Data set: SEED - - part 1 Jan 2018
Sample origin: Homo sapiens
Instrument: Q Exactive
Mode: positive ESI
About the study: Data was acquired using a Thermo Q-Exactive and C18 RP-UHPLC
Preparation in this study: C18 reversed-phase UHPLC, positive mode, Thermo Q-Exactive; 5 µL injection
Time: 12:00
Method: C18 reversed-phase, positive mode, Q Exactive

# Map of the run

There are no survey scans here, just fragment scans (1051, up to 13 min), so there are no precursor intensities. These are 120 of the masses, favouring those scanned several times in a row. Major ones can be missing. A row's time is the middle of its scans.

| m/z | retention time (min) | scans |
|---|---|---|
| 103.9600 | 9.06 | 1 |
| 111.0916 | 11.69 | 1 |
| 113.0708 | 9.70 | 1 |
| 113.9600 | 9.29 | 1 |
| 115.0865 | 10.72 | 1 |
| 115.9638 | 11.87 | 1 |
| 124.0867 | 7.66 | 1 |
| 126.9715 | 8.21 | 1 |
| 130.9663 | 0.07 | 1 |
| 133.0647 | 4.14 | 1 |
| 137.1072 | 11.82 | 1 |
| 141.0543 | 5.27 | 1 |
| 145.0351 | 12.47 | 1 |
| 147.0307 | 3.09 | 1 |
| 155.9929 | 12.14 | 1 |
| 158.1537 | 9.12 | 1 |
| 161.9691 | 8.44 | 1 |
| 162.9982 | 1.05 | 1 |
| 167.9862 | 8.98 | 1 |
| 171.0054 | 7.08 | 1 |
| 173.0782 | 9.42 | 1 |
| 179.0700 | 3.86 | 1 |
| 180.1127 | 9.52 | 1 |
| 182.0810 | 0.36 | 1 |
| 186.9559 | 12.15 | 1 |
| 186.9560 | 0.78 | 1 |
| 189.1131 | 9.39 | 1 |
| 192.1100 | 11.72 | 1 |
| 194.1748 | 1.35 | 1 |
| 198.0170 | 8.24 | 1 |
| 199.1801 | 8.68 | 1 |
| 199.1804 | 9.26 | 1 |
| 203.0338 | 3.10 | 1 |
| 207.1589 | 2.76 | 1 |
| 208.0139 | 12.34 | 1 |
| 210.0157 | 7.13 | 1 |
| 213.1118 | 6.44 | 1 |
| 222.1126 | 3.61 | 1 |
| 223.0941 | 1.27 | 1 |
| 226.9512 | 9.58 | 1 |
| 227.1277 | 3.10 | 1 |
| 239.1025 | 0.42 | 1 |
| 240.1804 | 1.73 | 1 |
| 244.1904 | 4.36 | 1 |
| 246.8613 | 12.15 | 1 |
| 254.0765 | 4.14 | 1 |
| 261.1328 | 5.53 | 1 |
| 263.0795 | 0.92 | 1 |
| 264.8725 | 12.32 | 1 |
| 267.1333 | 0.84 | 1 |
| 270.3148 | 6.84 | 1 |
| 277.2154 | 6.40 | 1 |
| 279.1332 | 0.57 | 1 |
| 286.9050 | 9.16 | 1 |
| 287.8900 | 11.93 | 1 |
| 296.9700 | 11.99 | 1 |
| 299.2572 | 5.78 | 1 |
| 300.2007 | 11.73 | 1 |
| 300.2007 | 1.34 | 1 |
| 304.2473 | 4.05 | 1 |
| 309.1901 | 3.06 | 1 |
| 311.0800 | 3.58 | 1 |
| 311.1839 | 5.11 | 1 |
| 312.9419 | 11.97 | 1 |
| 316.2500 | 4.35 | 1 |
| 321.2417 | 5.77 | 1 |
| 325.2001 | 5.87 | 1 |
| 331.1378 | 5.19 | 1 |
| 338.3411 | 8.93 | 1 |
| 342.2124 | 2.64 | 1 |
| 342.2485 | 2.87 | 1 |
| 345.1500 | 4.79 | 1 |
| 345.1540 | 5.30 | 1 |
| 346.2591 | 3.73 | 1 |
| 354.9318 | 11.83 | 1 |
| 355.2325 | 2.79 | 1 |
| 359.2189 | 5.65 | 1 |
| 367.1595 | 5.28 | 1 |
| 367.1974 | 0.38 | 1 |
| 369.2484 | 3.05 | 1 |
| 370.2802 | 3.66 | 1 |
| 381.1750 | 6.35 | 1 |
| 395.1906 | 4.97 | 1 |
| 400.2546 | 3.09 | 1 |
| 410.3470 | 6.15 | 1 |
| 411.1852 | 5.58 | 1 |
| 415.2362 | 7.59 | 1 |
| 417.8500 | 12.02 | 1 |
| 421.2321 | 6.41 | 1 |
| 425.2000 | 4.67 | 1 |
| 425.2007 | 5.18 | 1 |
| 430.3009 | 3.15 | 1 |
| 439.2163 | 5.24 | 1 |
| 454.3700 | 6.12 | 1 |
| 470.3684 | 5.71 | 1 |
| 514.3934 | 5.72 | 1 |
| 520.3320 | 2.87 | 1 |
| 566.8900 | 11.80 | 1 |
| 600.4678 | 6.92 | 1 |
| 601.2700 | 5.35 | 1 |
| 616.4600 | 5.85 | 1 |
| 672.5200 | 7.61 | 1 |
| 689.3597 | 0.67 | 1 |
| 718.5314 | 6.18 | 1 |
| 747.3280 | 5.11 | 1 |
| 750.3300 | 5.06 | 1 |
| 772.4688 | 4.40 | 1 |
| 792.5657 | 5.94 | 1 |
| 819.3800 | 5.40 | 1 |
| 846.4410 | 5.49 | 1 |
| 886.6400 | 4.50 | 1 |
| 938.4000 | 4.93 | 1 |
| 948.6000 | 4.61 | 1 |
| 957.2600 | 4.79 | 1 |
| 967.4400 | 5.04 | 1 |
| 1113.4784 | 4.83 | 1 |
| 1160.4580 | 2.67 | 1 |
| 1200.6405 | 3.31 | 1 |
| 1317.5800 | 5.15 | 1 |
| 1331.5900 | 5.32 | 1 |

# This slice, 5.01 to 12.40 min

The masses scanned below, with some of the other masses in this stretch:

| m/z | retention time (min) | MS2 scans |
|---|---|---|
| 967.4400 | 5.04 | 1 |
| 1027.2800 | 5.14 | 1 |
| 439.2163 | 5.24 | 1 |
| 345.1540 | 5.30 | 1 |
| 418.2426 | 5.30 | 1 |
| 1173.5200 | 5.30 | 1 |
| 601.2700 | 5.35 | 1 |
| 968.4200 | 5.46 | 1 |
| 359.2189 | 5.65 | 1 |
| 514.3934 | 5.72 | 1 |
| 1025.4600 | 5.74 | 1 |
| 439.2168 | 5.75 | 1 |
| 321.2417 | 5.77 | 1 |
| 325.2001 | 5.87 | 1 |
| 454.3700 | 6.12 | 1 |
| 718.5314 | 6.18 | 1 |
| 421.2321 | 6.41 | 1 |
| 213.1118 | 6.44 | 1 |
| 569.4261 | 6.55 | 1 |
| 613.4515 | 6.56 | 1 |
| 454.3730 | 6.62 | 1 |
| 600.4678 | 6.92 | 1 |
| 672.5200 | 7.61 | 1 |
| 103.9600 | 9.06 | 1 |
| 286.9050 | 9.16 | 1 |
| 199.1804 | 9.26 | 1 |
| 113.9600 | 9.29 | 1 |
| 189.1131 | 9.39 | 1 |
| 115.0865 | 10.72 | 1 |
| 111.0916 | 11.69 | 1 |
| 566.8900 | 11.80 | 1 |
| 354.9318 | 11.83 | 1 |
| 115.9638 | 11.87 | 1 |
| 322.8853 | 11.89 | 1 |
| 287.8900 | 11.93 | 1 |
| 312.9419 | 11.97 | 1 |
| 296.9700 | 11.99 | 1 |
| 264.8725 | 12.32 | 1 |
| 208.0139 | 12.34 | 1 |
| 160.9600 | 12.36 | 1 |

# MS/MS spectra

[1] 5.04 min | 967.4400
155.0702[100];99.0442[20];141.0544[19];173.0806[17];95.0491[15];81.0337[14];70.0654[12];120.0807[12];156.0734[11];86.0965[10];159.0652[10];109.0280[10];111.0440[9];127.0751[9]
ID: Fragments with one fitting formula: 120.0807 C8H10N+, 111.0440 C6H7O2+, 99.0442 C5H7O2+, 95.0491 C6H7O+, 86.0965 C5H12N+, 81.0337 C5H5O+, 70.0654 C4H8N+. No formula scored well. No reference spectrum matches.

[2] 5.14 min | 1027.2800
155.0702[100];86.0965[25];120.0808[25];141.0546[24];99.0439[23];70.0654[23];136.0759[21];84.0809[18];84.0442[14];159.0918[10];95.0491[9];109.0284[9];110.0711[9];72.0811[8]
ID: Fragments with one fitting formula: 159.0918 C10H11N2+, 141.0546 C7H9O3+, 136.0759 C8H10NO+, 120.0808 C8H10N+, 110.0711 C5H8N3+, 109.0284 C6H5O2+, 95.0491 C6H7O+, 86.0965 C5H12N+, 84.0809 C5H10N+, 84.0442 C4H6NO+, 72.0811 C4H10N+, 70.0654 C4H8N+. No formula scored well. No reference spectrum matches.

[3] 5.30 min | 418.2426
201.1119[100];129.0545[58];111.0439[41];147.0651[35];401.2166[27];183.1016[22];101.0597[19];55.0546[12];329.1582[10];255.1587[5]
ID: Tentative: (AA-BD)2 cylic (C20H32O8, [M+NH4]+), O=C1CCCCC(=O)OCCCCOC(=O)CCCCC(=O)OCCCCO1, or a close isomer.
Peak formulas, by exact mass: m/z 401.2166 C20H33O8+ (loss of NH3) | m/z 255.1587 C14H23O4+ | m/z 201.1119 C10H17O4+ | m/z 183.1016 C10H15O3+ | m/z 147.0651 C6H11O4+ | m/z 129.0545 C6H9O3+ | m/z 111.0439 C6H7O2+ | m/z 101.0597 C5H9O2+ | m/z 55.0546 C4H7+

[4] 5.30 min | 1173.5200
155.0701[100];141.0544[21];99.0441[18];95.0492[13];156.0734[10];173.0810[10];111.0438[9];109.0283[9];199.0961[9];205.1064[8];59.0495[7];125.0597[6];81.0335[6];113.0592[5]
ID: Fragments with one fitting formula: 125.0597 C7H9O2+, 109.0283 C6H5O2+, 99.0441 C5H7O2+, 95.0492 C6H7O+, 81.0335 C5H5O+, 59.0495 C3H7O+. No formula scored well. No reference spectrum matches.

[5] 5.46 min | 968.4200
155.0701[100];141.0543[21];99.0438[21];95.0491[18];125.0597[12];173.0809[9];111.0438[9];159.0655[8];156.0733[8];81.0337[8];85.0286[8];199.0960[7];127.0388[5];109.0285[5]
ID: Fragments with one fitting formula: 125.0597 C7H9O2+, 95.0491 C6H7O+, 85.0286 C4H5O2+, 81.0337 C5H5O+. No formula scored well. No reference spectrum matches.

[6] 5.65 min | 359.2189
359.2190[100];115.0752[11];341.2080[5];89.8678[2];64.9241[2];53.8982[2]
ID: C17H36KO5+; most likely C17H36O5 as [M+K]+. No structure assigned. Likely class: Organooxygen compounds. This ion alone may not settle the call.
Peak formulas, by exact mass: m/z 359.2190 C17H36KO5+ precursor | m/z 341.2080 C17H34KO4+ (loss of H2O) | m/z 115.0752 C6H11O2+

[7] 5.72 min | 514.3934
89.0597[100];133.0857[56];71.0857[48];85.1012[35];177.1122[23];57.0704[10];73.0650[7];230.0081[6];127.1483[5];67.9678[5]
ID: C25H56NO9+; most likely C25H52O9 as [M+NH4]+. No structure assigned. Likely class: Organooxygen compounds.
Chance of each structure for C25H52O9 [M+NH4]+: 0.46 CCCCCCCCCOCCOCCOCCOCCOCCOCCOCCOCCO | 0.03 CC(C)CCCCCCOCCOCCOCCOCCOCCOCCOCCOCCO (in silico) | 0.51 something else
Peak formulas, by exact mass: m/z 177.1122 C8H17O4+ | m/z 133.0857 C6H13O3+ | m/z 127.1483 C9H19+ | m/z 89.0597 C4H9O2+ | m/z 85.1012 C6H13+ | m/z 73.0650 C4H9O+ | m/z 71.0857 C5H11+ | m/z 57.0704 C4H9+

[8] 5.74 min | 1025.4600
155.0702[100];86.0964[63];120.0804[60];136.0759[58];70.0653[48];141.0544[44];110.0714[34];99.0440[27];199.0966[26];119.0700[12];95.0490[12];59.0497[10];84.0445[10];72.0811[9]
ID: Fragments with one fitting formula: 155.0702 C8H11O3+, 136.0759 C8H10NO+, 120.0804 C8H10N+, 119.0700 C5H11O3+, 99.0440 C5H7O2+, 86.0964 C5H12N+, 84.0445 C4H6NO+, 72.0811 C4H10N+, 70.0653 C4H8N+, 59.0497 C3H7O+. No formula scored well. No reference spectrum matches.

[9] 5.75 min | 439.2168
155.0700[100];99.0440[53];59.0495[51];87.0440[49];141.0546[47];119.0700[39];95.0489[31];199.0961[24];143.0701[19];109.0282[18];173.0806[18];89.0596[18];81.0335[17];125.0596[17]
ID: Ion formula probably C19H35O11+.
Peak formulas, by exact mass: m/z 199.0961 C10H15O4+ | m/z 173.0806 C8H13O4+ | m/z 155.0700 C8H11O3+ | m/z 143.0701 C7H11O3+ | m/z 141.0546 C7H9O3+ | m/z 125.0596 C7H9O2+ | m/z 119.0700 C5H11O3+ | m/z 109.0282 C6H5O2+ | m/z 99.0440 C5H7O2+ | m/z 95.0489 C6H7O+ | m/z 89.0596 C4H9O2+ | m/z 87.0440 C4H7O2+ | m/z 81.0335 C5H5O+ | m/z 59.0495 C3H7O+

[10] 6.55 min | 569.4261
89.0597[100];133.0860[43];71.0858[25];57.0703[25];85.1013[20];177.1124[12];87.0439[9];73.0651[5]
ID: [M+H]+ of C29H60O10; a weak lead is CCCCCCCCCCCOCCOCCOCCOCCOCCOCCOCCOCCOCCO or something close to it. Likely class: Organooxygen compounds.
Peak formulas, by exact mass: m/z 177.1124 C8H17O4+ | m/z 133.0860 C6H13O3+ | m/z 89.0597 C4H9O2+ | m/z 87.0439 C4H7O2+ | m/z 85.1013 C6H13+ | m/z 73.0651 C4H9O+ | m/z 71.0858 C5H11+ | m/z 57.0703 C4H9+

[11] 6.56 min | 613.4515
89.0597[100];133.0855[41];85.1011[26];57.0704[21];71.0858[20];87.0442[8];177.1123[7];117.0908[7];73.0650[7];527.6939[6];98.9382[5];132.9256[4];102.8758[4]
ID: [M+H]+ of C31H64O11; a weak lead is CCCCCCCCCCCOCCOCCOCCOCCOCCOCCOCCOCCOCCOCCO or something close to it.
Peak formulas, by exact mass: m/z 177.1123 C8H17O4+ | m/z 133.0855 C6H13O3+ | m/z 117.0908 C6H13O2+ | m/z 89.0597 C4H9O2+ | m/z 87.0442 C4H7O2+ | m/z 85.1011 C6H13+ | m/z 73.0650 C4H9O+ | m/z 71.0858 C5H11+ | m/z 57.0704 C4H9+

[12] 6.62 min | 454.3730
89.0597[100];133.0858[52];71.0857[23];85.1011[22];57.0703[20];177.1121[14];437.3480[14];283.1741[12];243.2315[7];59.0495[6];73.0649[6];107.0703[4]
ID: [M+NH4]+ of C23H48O7; a weak lead is CCCCCCCCCCCOCCOCCOCCOCCOCCOCCO or something close to it. Likely class: Organooxygen compounds.
Peak formulas, by exact mass: m/z 437.3480 C23H49O7+ (loss of NH3) | m/z 283.1741 C12H27O7+ | m/z 243.2315 C15H31O2+ | m/z 177.1121 C8H17O4+ | m/z 133.0858 C6H13O3+ | m/z 107.0703 C4H11O3+ | m/z 89.0597 C4H9O2+ | m/z 85.1011 C6H13+ | m/z 73.0649 C4H9O+ | m/z 71.0857 C5H11+ | m/z 59.0495 C3H7O+ | m/z 57.0703 C4H9+

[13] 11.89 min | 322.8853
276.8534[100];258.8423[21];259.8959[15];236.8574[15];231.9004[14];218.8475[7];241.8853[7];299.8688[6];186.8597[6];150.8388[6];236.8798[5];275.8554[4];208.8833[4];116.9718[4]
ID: Reads as inorganic or metal-containing ion.

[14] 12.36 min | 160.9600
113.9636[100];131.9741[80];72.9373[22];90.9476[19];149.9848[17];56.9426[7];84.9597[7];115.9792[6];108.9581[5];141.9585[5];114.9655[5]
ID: Reads as inorganic or metal-containing ion.

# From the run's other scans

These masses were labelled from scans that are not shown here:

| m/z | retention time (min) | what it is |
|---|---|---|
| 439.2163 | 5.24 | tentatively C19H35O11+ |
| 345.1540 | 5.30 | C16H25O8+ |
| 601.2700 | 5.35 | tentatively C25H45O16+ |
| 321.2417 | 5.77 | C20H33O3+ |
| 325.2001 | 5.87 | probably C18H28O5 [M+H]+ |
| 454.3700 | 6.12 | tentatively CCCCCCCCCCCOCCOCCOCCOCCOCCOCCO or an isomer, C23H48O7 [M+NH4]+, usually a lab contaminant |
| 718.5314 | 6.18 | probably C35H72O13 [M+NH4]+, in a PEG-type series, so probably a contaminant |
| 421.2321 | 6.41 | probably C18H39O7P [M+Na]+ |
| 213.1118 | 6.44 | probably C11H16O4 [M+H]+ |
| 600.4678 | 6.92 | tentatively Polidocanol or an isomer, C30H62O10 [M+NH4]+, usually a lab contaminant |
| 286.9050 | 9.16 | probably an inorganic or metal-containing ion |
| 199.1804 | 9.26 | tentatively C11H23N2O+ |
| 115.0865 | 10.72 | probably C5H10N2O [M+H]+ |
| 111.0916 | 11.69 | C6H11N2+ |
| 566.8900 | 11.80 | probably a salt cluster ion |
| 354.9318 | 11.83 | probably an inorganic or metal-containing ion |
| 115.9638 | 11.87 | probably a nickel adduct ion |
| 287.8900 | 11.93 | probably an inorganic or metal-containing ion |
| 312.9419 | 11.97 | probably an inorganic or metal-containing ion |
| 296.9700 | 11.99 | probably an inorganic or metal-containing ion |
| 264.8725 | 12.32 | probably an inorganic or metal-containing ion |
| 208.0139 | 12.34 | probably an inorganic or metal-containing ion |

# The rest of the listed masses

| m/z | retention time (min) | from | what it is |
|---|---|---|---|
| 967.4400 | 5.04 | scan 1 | no label |
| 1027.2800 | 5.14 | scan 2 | no label |
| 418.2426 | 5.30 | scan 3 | tentatively (AA-BD)2 cylic or an isomer, C20H32O8 [M+NH4]+, usually a lab contaminant |
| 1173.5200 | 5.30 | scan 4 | no label |
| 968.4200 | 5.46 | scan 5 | no label |
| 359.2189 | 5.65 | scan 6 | probably C17H36O5 [M+K]+ |
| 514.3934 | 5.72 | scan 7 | probably C25H52O9 [M+NH4]+ |
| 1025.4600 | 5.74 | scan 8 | no label |
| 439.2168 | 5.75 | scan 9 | tentatively C19H35O11+ |
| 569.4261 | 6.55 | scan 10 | tentatively CCCCCCCCCCCOCCOCCOCCOCCOCCOCCOCCOCCOCCO or an isomer, C29H60O10 [M+H]+, usually a lab contaminant |
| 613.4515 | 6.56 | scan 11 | tentatively CCCCCCCCCCCOCCOCCOCCOCCOCCOCCOCCOCCOCCOCCO or an isomer, C31H64O11 [M+H]+, usually a lab contaminant |
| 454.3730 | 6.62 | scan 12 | tentatively CCCCCCCCCCCOCCOCCOCCOCCOCCOCCO or an isomer, C23H48O7 [M+NH4]+, usually a lab contaminant |
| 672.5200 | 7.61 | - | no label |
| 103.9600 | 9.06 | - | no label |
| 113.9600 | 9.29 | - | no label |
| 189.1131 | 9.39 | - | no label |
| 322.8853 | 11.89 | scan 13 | probably an inorganic or metal-containing ion |
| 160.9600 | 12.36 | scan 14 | probably an inorganic or metal-containing ion |